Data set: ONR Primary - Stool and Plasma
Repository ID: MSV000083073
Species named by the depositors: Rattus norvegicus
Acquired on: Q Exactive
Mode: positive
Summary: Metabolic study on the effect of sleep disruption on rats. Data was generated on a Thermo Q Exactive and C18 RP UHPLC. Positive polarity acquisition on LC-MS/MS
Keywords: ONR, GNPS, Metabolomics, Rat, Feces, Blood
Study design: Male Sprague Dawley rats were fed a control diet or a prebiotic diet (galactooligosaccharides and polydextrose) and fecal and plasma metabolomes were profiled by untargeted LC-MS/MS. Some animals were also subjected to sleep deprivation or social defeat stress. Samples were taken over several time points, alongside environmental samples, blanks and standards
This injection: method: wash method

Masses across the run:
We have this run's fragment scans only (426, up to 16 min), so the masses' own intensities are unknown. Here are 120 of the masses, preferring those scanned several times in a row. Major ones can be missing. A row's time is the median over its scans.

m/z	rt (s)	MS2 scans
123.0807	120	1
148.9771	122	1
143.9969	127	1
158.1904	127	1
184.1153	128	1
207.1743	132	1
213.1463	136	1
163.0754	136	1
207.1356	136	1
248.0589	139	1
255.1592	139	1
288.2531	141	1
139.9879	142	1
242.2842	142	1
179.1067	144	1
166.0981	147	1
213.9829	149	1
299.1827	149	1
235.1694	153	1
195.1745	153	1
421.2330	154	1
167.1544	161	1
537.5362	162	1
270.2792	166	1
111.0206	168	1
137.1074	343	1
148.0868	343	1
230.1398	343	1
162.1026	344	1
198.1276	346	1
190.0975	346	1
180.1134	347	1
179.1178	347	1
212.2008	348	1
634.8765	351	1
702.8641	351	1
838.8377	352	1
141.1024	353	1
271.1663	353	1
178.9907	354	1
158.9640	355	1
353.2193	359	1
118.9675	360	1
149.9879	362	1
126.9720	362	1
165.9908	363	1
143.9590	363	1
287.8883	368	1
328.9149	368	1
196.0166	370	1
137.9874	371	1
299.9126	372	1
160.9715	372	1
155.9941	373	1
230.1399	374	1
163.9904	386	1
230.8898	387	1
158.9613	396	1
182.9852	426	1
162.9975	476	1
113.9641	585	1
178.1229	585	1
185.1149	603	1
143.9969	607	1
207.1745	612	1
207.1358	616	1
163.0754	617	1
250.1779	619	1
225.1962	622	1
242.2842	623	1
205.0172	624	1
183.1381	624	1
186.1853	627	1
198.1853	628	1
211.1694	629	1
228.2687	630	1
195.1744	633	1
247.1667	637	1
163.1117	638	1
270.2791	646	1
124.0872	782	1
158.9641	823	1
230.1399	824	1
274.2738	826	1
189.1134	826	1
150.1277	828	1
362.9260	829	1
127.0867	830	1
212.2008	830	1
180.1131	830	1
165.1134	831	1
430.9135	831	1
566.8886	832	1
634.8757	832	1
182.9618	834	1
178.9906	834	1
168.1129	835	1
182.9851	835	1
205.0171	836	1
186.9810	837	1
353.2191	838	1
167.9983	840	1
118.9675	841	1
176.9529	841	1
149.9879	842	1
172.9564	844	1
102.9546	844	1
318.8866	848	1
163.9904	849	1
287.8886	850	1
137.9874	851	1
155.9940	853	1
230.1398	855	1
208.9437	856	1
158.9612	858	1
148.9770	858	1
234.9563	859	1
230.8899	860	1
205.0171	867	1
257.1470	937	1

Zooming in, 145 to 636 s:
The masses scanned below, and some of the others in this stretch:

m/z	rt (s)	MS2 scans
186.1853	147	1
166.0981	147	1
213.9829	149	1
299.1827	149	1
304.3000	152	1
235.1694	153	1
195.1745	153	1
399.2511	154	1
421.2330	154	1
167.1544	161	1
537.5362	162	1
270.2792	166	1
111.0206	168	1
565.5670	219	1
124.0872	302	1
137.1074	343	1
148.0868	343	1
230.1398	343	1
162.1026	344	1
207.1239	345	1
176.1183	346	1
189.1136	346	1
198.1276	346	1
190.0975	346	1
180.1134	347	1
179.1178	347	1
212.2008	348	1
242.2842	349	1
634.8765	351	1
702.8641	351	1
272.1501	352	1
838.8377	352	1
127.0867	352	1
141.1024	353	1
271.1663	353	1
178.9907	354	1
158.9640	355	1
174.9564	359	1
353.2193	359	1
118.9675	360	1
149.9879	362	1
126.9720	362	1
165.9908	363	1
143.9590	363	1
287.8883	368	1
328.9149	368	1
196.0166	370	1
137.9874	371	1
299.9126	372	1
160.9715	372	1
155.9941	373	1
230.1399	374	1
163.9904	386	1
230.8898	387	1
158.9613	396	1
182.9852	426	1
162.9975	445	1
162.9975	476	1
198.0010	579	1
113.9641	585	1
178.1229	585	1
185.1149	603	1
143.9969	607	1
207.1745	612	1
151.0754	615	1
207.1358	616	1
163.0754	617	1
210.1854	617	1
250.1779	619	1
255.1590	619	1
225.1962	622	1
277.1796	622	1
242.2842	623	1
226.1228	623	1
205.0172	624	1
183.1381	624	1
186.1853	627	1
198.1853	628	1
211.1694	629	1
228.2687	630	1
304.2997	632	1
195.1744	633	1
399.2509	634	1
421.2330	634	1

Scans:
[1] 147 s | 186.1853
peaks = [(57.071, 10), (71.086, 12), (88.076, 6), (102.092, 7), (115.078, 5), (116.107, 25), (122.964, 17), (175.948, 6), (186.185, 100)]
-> Ion C11H24NO+, likely [M+H]+ of C11H23NO; structure open.
Peak formulas, by exact mass: 57.071 C4H9+; 71.086 C5H11+; 88.076 C4H10NO+; 102.092 C5H12NO+; 116.107 C6H14NO+; 186.185 C11H24NO+ (precursor)
Candidates for C11H23NO [M+H]+, with the chance of each: CCC(C)CNC(=O)C(C)C(C)C (in silico) 0.15; 3-methyl-N-(2-methylbutyl)pentanamide, CCC(C)CNC(=O)CC(C)CC 0.06; 2,3-dimethyl-N-(3-methylbutyl)butanamide, CC(C)CCNC(=O)C(C)C(C)C 0.03; N-[(2S)-2-methylbutyl]hexanamide, CCCCCC(=O)NCC(C)CC 0.03; not listed 0.73

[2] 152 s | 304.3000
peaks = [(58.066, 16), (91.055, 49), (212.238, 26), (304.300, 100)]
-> Benzododecinium, CCCCCCCCCCCC[N+](C)(C)Cc1ccccc1 or a close isomer (C21H38N, [M]+). Class: Benzene and substituted derivatives.
Peak formulas, by exact mass: 58.066 C3H8N+; 91.055 C7H7+; 212.238 C14H30N+; 304.300 C21H38N+ (precursor)
Candidates for C21H38N [M]+, with the chance of each: Benzododecinium, CCCCCCCCCCCC[N+](C)(C)Cc1ccccc1 0.48; not listed 0.52

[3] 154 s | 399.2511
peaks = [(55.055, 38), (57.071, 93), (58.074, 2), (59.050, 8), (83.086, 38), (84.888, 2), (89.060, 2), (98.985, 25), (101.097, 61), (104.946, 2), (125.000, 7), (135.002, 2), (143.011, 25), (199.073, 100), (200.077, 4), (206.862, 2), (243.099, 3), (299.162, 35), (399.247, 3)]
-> [M+H]+ of C18H39O7P; best candidate, uncertain: Tri(butoxyethyl)phosphate, CCCCOCCOP(=O)(OCCOCCCC)OCCOCCCC.
Peak formulas, by exact mass: 55.055 C4H7+; 57.071 C4H9+; 59.050 C3H7O+; 83.086 C6H11+; 98.985 H4O4P+; 101.097 C6H13O+; 125.000 C2H6O4P+; 143.011 C2H8O5P+; 199.073 C6H16O5P+; 299.162 C12H28O6P+; 399.247 C18H40O7P+ (precursor)
Candidates for C18H39O7P [M+H]+, with the chance of each: Tri(butoxyethyl)phosphate, CCCCOCCOP(=O)(OCCOCCCC)OCCOCCCC 0.57; not listed 0.43

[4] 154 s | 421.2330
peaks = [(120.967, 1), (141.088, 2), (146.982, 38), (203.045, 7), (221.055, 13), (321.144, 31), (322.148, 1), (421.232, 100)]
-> Appears at about the same time as scan 3, and together they fit one molecule, C18H39O7P, as [M+H]+ there and [M+Na]+ here. That would make the ion C18H39NaO7P+.
Peak formulas, by exact mass: 141.088 C6H14NaO2+; 146.982 C2H5NaO4P+; 203.045 C6H13NaO4P+; 221.055 C6H15NaO5P+; 321.144 C12H27NaO6P+; 421.232 C18H39NaO7P+ (precursor)

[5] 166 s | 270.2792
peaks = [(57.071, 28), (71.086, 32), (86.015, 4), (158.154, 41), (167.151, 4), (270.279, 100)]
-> Ion C17H36NO+, likely [M+H]+ of C17H35NO; structure open.
Peak formulas, by exact mass: 57.071 C4H9+; 71.086 C5H11+; 158.154 C9H20NO+; 270.279 C17H36NO+ (precursor)
Candidates for C17H35NO [M+H]+, with the chance of each: N,N-bis(2-ethylhexyl)formamide, CCCCC(CC)CN(C=O)CC(CC)CCCC 0.15; N,N-dioctylformamide, CCCCCCCCN(C=O)CCCCCCCC 0.06; N-octylnonanamide, CCCCCCCCNC(=O)CCCCCCCC 0.04; not listed 0.75

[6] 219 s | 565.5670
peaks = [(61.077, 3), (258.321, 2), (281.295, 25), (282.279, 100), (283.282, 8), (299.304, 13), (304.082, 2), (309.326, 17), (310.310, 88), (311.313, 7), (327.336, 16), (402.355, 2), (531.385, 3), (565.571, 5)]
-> Ion C36H73N2O2+, likely [M+H]+ of C36H72N2O2; structure open. Class: Fatty Acyls.
Peak formulas, by exact mass: 281.295 C18H37N2+; 282.279 C18H36NO+; 309.326 C20H41N2+; 310.310 C20H40NO+; 565.571 C36H73N2O2+ (precursor)
Candidates for C36H72N2O2 [M+H]+, with the chance of each: N-[2-(hexadecanoylamino)ethyl]octadecanamide, CCCCCCCCCCCCCCCCCC(=O)NCCNC(=O)CCCCCCCCCCCCCCC 0.58; not listed 0.42

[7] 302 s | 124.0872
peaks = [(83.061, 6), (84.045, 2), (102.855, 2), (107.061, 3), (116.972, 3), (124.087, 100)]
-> Composition C6H10N3+; not identified further.
Peak formulas, by exact mass: 83.061 C4H7N2+; 107.061 C6H7N2+; 124.087 C6H10N3+ (precursor)

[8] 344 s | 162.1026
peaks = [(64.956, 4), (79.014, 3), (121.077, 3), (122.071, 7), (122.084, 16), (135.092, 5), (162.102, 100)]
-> Composition C9H12N3+; not identified further.
Peak formulas, by exact mass: 121.077 C7H9N2+; 122.071 C6H8N3+; 122.084 C7H10N2+•; 135.092 C8H11N2+; 162.102 C9H12N3+ (precursor)

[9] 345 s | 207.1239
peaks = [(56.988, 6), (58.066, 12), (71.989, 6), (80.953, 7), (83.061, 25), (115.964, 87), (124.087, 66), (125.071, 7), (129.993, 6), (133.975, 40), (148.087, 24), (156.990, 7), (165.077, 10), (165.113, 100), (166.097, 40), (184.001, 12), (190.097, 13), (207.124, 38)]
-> Composition C10H15N4O+; not identified further.
Peak formulas, by exact mass: 58.066 C3H8N+; 83.061 C4H7N2+; 124.087 C6H10N3+; 125.071 C6H9N2O+; 148.087 C8H10N3+; 165.077 C7H9N4O+; 165.113 C8H13N4+; 166.097 C8H12N3O+; 207.124 C10H15N4O+ (precursor)

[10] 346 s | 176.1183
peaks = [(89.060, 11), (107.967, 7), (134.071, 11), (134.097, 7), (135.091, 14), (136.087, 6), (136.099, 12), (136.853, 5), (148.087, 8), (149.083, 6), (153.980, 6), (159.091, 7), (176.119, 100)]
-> Ion formula probably C10H14N3+.
Peak formulas, by exact mass: 134.071 C7H8N3+; 134.097 C9H12N+; 135.091 C8H11N2+; 136.087 C7H10N3+; 136.099 C8H12N2+•; 148.087 C8H10N3+; 159.091 C10H11N2+; 176.119 C10H14N3+ (precursor)

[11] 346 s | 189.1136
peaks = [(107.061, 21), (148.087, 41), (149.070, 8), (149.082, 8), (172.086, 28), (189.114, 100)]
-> Composition C10H13N4+; not identified further.
Peak formulas, by exact mass: 107.061 C6H7N2+; 148.087 C8H10N3+; 149.082 C7H9N4+; 172.086 C10H10N3+; 189.114 C10H13N4+ (precursor)

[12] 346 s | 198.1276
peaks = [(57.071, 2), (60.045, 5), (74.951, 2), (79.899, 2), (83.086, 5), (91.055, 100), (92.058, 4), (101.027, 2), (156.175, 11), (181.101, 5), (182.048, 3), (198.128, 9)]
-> Composition C14H16N+; not identified further.
Peak formulas, by exact mass: 83.086 C6H11+; 91.055 C7H7+; 181.101 C14H13+; 198.128 C14H16N+ (precursor)

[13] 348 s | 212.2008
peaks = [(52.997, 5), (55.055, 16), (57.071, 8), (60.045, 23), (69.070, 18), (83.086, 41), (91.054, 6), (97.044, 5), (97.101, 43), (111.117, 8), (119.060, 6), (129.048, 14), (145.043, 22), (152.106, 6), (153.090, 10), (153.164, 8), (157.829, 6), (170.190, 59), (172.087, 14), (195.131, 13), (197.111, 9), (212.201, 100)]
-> Composition C13H26NO+; not identified further.
Peak formulas, by exact mass: 55.055 C4H7+; 57.071 C4H9+; 60.045 C2H6NO+; 69.070 C5H9+; 83.086 C6H11+; 91.054 C7H7+; 97.101 C7H13+; 111.117 C8H15+; 153.164 C11H21+; 170.190 C11H24N+; 212.201 C13H26NO+ (precursor)

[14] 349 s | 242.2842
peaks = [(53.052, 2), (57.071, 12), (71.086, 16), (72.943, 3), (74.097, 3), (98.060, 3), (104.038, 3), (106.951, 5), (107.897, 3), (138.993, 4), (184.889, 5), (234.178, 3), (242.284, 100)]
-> Composition C16H36N+; not identified further.
Peak formulas, by exact mass: 57.071 C4H9+; 71.086 C5H11+; 74.097 C4H12N+; 242.284 C16H36N+ (precursor)

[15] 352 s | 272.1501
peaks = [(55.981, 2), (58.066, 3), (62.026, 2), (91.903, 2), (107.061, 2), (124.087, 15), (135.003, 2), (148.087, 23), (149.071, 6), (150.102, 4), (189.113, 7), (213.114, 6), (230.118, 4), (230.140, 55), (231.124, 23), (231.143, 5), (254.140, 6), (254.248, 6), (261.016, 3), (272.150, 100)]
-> Composition C14H18N5O+; not identified further. Another ion of the same compound would help confirm this.
Peak formulas, by exact mass: 58.066 C3H8N+; 107.061 C6H7N2+; 124.087 C6H10N3+; 148.087 C8H10N3+; 149.071 C8H9N2O+; 150.102 C8H12N3+; 189.113 C10H13N4+; 213.114 C12H13N4+; 230.140 C12H16N5+; 231.124 C12H15N4O+; 254.140 C14H16N5+; 272.150 C14H18N5O+ (precursor)

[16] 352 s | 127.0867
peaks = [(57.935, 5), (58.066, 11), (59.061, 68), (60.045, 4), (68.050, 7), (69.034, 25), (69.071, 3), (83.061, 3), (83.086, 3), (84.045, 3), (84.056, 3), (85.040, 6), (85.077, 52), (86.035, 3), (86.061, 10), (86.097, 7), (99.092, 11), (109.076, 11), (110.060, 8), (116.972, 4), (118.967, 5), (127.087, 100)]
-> Composition C6H11N2O+; not identified further.
Peak formulas, by exact mass: 58.066 C3H8N+; 59.061 C2H7N2+; 60.045 C2H6NO+; 68.050 C4H6N+; 69.034 C4H5O+; 84.045 C4H6NO+; 85.040 C3H5N2O+; 85.077 C4H9N2+; 86.061 C4H8NO+; 99.092 C5H11N2+; 109.076 C6H9N2+; 110.060 C6H8NO+; 127.087 C6H11N2O+ (precursor)

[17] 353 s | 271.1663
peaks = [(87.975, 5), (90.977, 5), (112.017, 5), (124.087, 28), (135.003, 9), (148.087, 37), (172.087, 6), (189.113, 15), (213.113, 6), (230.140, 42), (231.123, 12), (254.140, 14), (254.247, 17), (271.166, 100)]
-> Composition C14H19N6+; not identified further. Another ion of the same compound would help confirm this.
Peak formulas, by exact mass: 124.087 C6H10N3+; 148.087 C8H10N3+; 172.087 C10H10N3+; 189.113 C10H13N4+; 213.113 C12H13N4+; 230.140 C12H16N5+; 254.140 C14H16N5+; 271.166 C14H19N6+ (precursor)

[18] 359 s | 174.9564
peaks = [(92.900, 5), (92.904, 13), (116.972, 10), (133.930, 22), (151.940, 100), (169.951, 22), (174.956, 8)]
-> Reads as inorganic or metal-containing ion.

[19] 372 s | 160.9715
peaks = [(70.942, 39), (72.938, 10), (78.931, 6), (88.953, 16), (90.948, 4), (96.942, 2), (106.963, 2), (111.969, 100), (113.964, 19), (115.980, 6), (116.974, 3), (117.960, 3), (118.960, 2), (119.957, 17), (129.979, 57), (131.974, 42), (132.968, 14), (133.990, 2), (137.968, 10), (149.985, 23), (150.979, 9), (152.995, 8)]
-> Reads as inorganic or metal-containing ion.

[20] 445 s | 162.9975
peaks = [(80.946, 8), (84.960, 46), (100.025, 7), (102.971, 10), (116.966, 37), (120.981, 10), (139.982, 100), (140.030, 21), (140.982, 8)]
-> Reads as inorganic or metal-containing ion.

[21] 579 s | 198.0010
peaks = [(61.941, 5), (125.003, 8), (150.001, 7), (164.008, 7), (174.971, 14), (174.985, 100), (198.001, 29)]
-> Reads as inorganic or metal-containing ion.

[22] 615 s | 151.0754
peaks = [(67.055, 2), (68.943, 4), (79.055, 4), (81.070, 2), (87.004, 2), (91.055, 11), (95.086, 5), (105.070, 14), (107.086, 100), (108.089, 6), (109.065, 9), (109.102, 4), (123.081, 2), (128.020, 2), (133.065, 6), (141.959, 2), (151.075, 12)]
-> Ion C9H11O2+, likely [M+H]+ of C9H10O2; structure open. Class: Benzene and substituted derivatives.
Peak formulas, by exact mass: 91.055 C7H7+; 95.086 C7H11+; 105.070 C8H9+; 107.086 C8H11+; 109.065 C7H9O+; 133.065 C9H9O+; 151.075 C9H11O2+ (precursor)
Candidates for C9H10O2 [M+H]+, with the chance of each: 3,4-Dimethylbenzoic acid, Cc1ccc(C(=O)O)cc1C 0.12; Hydrocinnamic acid, O=C(O)CCc1ccccc1 0.09; 3,5-dimethylbenzoic acid, Cc1cc(C)cc(C(=O)O)c1 0.08; 2,3-dimethylbenzoic acid, Cc1cccc(C(=O)O)c1C 0.07; 2,4-dimethylbenzoic acid, Cc1ccc(C(=O)O)c(C)c1 0.05; not listed 0.59

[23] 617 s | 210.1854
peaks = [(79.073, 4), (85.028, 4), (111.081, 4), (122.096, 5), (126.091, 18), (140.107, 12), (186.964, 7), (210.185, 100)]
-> Composition C13H24NO+; not identified further.
Peak formulas, by exact mass: 111.081 C7H11O+; 122.096 C8H12N+; 126.091 C7H12NO+; 140.107 C8H14NO+; 210.185 C13H24NO+ (precursor)

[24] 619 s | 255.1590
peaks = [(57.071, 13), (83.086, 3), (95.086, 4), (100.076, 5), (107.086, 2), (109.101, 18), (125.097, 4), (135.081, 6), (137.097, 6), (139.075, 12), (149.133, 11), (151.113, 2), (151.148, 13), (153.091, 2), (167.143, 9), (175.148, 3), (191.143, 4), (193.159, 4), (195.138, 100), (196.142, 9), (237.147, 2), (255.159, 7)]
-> Composition C14H23O4+; not identified further.
Peak formulas, by exact mass: 57.071 C4H9+; 95.086 C7H11+; 109.101 C8H13+; 135.081 C9H11O+; 137.097 C9H13O+; 139.075 C8H11O2+; 149.133 C11H17+; 151.148 C11H19+; 167.143 C11H19O+; 193.159 C13H21O+; 195.138 C12H19O2+; 255.159 C14H23O4+ (precursor)

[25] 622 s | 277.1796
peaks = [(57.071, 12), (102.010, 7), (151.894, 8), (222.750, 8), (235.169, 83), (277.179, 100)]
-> Composition C17H25O3+; not identified further.
Peak formulas, by exact mass: 57.071 C4H9+; 235.169 C15H23O2+; 277.179 C17H25O3+ (precursor)
Candidates for C17H24O3 [M+H]+, with the chance of each: (2,6-ditert-butyl-4-formylphenyl) acetate, CC(=O)Oc1c(C(C)(C)C)cc(C=O)cc1C(C)(C)C 0.16; [4-(3,5,5-trimethylhexanoyl)phenyl] acetate, CC(=O)Oc1ccc(C(=O)CC(C)CC(C)(C)C)cc1 0.05; C=C(C)Cc1c(O)cc(C(C)(C)C)c(OC(C)=O)c1C 0.05; not listed 0.74

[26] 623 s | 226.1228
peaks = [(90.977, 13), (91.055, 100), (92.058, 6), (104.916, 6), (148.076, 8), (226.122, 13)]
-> Composition C15H16NO+; not identified further.
Peak formulas, by exact mass: 91.055 C7H7+; 148.076 C9H10NO+; 226.122 C15H16NO+ (precursor)

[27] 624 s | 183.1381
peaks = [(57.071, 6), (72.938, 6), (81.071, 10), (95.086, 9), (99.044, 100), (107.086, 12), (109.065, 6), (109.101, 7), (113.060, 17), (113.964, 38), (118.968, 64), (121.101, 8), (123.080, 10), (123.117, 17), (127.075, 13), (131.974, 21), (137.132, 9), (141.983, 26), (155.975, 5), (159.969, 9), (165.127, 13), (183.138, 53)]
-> Ion C11H19O2+, likely [M+H]+ of C11H18O2; structure open.
Peak formulas, by exact mass: 57.071 C4H9+; 81.071 C6H9+; 95.086 C7H11+; 99.044 C5H7O2+; 107.086 C8H11+; 109.065 C7H9O+; 109.101 C8H13+; 113.060 C6H9O2+; 121.101 C9H13+; 123.080 C8H11O+; 123.117 C9H15+; 127.075 C7H11O2+; 137.132 C10H17+; 165.127 C11H17O+; 183.138 C11H19O2+ (precursor)
Candidates for C11H18O2 [M+H]+, with the chance of each: 6-(3-hexenyl)tetrahydro-2H-pyran-2-one, CCC=CCCC1CCCC(=O)O1 0.34; 2-hexyl-3-methyl-2H-furan-5-one, CCCCCCC1OC(=O)C=C1C 0.04; not listed 0.62

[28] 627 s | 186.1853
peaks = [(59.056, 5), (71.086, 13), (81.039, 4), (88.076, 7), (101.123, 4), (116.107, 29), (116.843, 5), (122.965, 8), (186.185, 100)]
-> Ion C11H24NO+, likely [M+H]+ of C11H23NO; structure open.
Peak formulas, by exact mass: 71.086 C5H11+; 88.076 C4H10NO+; 116.107 C6H14NO+; 186.185 C11H24NO+ (precursor)
Candidates for C11H23NO [M+H]+, with the chance of each: N-[(2S)-2-methylbutyl]hexanamide, CCCCCC(=O)NCC(C)CC 0.28; N-pentylhexanamide, CCCCCNC(=O)CCCCC 0.04; CCC(C)CNC(=O)C(C)C(C)C (in silico) 0.03; not listed 0.65

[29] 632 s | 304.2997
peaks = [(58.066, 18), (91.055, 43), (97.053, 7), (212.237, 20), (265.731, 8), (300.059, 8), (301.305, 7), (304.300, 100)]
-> Benzododecinium, CCCCCCCCCCCC[N+](C)(C)Cc1ccccc1 or a close isomer (C21H38N, [M]+). Class: Benzene and substituted derivatives.
Peak formulas, by exact mass: 58.066 C3H8N+; 91.055 C7H7+; 212.237 C14H30N+; 304.300 C21H38N+ (precursor)
Candidates for C21H38N [M]+, with the chance of each: Benzododecinium, CCCCCCCCCCCC[N+](C)(C)Cc1ccccc1 0.47; not listed 0.53

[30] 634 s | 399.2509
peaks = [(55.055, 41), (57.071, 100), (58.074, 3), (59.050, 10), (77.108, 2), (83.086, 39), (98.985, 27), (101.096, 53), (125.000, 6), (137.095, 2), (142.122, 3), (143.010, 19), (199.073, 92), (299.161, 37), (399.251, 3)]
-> Tri(butoxyethyl)phosphate, CCCCOCCOP(=O)(OCCOCCCC)OCCOCCCC or a close isomer (C18H39O7P, [M+H]+).
Peak formulas, by exact mass: 55.055 C4H7+; 57.071 C4H9+; 59.050 C3H7O+; 83.086 C6H11+; 98.985 H4O4P+; 101.096 C6H13O+; 125.000 C2H6O4P+; 143.010 C2H8O5P+; 199.073 C6H16O5P+; 299.161 C12H28O6P+; 399.251 C18H40O7P+ (precursor)
Candidates for C18H39O7P [M+H]+, with the chance of each: Tri(butoxyethyl)phosphate, CCCCOCCOP(=O)(OCCOCCCC)OCCOCCCC 0.48; not listed 0.52

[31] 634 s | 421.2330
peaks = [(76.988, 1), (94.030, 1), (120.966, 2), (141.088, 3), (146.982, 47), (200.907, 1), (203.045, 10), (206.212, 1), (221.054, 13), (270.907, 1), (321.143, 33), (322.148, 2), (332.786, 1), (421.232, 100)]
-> Comes out with scan 30, and together they fit one molecule, C18H39O7P, as [M+H]+ there and [M+Na]+ here. The ion is then C18H39NaO7P+.
Peak formulas, by exact mass: 141.088 C6H14NaO2+; 146.982 C2H5NaO4P+; 203.045 C6H13NaO4P+; 221.054 C6H15NaO5P+; 321.143 C12H27NaO6P+; 421.232 C18H39NaO7P+ (precursor)

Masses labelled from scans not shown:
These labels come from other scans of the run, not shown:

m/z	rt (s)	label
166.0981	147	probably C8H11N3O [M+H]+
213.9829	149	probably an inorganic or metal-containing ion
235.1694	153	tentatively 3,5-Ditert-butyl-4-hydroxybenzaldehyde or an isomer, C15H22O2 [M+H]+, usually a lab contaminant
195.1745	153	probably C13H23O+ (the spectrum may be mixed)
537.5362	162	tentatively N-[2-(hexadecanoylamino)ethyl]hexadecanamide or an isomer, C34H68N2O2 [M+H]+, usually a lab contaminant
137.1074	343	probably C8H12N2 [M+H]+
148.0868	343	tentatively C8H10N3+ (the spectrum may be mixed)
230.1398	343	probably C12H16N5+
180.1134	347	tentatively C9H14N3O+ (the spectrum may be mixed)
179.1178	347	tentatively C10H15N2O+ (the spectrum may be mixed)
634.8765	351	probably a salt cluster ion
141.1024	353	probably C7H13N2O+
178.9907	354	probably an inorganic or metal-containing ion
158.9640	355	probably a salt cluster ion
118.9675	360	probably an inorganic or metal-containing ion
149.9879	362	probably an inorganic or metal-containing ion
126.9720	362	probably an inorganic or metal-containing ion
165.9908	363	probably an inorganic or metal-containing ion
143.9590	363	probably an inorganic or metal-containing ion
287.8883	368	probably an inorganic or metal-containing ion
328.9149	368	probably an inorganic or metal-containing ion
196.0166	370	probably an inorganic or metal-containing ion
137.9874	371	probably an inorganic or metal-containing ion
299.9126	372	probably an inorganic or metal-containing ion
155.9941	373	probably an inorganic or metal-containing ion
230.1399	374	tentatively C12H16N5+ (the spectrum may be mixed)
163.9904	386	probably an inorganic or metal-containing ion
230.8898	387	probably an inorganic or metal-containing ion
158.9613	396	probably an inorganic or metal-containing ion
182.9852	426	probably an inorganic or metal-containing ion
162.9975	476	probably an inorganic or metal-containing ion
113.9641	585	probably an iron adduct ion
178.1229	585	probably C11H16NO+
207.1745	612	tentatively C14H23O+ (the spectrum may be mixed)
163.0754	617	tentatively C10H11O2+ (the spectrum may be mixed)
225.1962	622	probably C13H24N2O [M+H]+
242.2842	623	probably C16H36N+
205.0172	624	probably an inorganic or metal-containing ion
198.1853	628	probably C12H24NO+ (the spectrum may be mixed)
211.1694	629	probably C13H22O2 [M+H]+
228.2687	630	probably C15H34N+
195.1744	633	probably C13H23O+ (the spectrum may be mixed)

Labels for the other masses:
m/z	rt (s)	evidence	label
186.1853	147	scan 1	probably C11H23NO [M+H]+
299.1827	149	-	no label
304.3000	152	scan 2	Benzododecinium or an isomer, C21H38N [M]+, usually a lab contaminant
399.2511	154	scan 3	tentatively Tri(butoxyethyl)phosphate, C18H39O7P [M+H]+, usually a lab contaminant
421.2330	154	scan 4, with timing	probably [M+Na]+ of the molecule that gives 399.2511 (tentatively Tri(butoxyethyl)phosphate), usually a lab contaminant
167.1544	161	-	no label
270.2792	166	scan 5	probably C17H35NO [M+H]+
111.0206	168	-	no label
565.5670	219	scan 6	probably C36H72N2O2 [M+H]+
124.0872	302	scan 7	C6H10N3+
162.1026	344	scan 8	C9H12N3+
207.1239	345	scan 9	C10H15N4O+
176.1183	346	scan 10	tentatively C10H14N3+
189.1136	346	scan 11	C10H13N4+
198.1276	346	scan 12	C14H16N+
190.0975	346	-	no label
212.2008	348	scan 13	C13H26NO+
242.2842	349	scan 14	C16H36N+
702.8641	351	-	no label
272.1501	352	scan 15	probably C14H18N5O+
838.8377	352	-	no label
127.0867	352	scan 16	C6H11N2O+
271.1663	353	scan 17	probably C14H19N6+
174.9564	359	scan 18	probably an inorganic or metal-containing ion
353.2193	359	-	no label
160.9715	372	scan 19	probably an inorganic or metal-containing ion
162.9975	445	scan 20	probably an inorganic or metal-containing ion
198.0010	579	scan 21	probably an inorganic or metal-containing ion
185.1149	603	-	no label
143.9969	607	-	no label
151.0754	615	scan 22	probably C9H10O2 [M+H]+
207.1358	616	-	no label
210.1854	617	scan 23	C13H24NO+
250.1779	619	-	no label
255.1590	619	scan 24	C14H23O4+
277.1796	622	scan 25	C17H25O3+
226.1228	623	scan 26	C15H16NO+
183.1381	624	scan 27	probably C11H18O2 [M+H]+
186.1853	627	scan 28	probably C11H23NO [M+H]+
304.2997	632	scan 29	Benzododecinium or an isomer, C21H38N [M]+, usually a lab contaminant
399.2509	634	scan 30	Tri(butoxyethyl)phosphate or an isomer, C18H39O7P [M+H]+, usually a lab contaminant
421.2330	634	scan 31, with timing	probably [M+Na]+ of the molecule that gives 399.2509 (Tri(butoxyethyl)phosphate or an isomer), usually a lab contaminant

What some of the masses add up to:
- At 154 s, 2 masses probably come from one molecule, tentatively Tri(butoxyethyl)phosphate (C18H39O7P), usually a lab contaminant: 399.2511 [M+H]+ and 421.2330 [M+Na]+.
- At 634 s, 2 masses probably come from one molecule, Tri(butoxyethyl)phosphate or an isomer (C18H39O7P), usually a lab contaminant: 399.2509 [M+H]+ and 421.2330 [M+Na]+.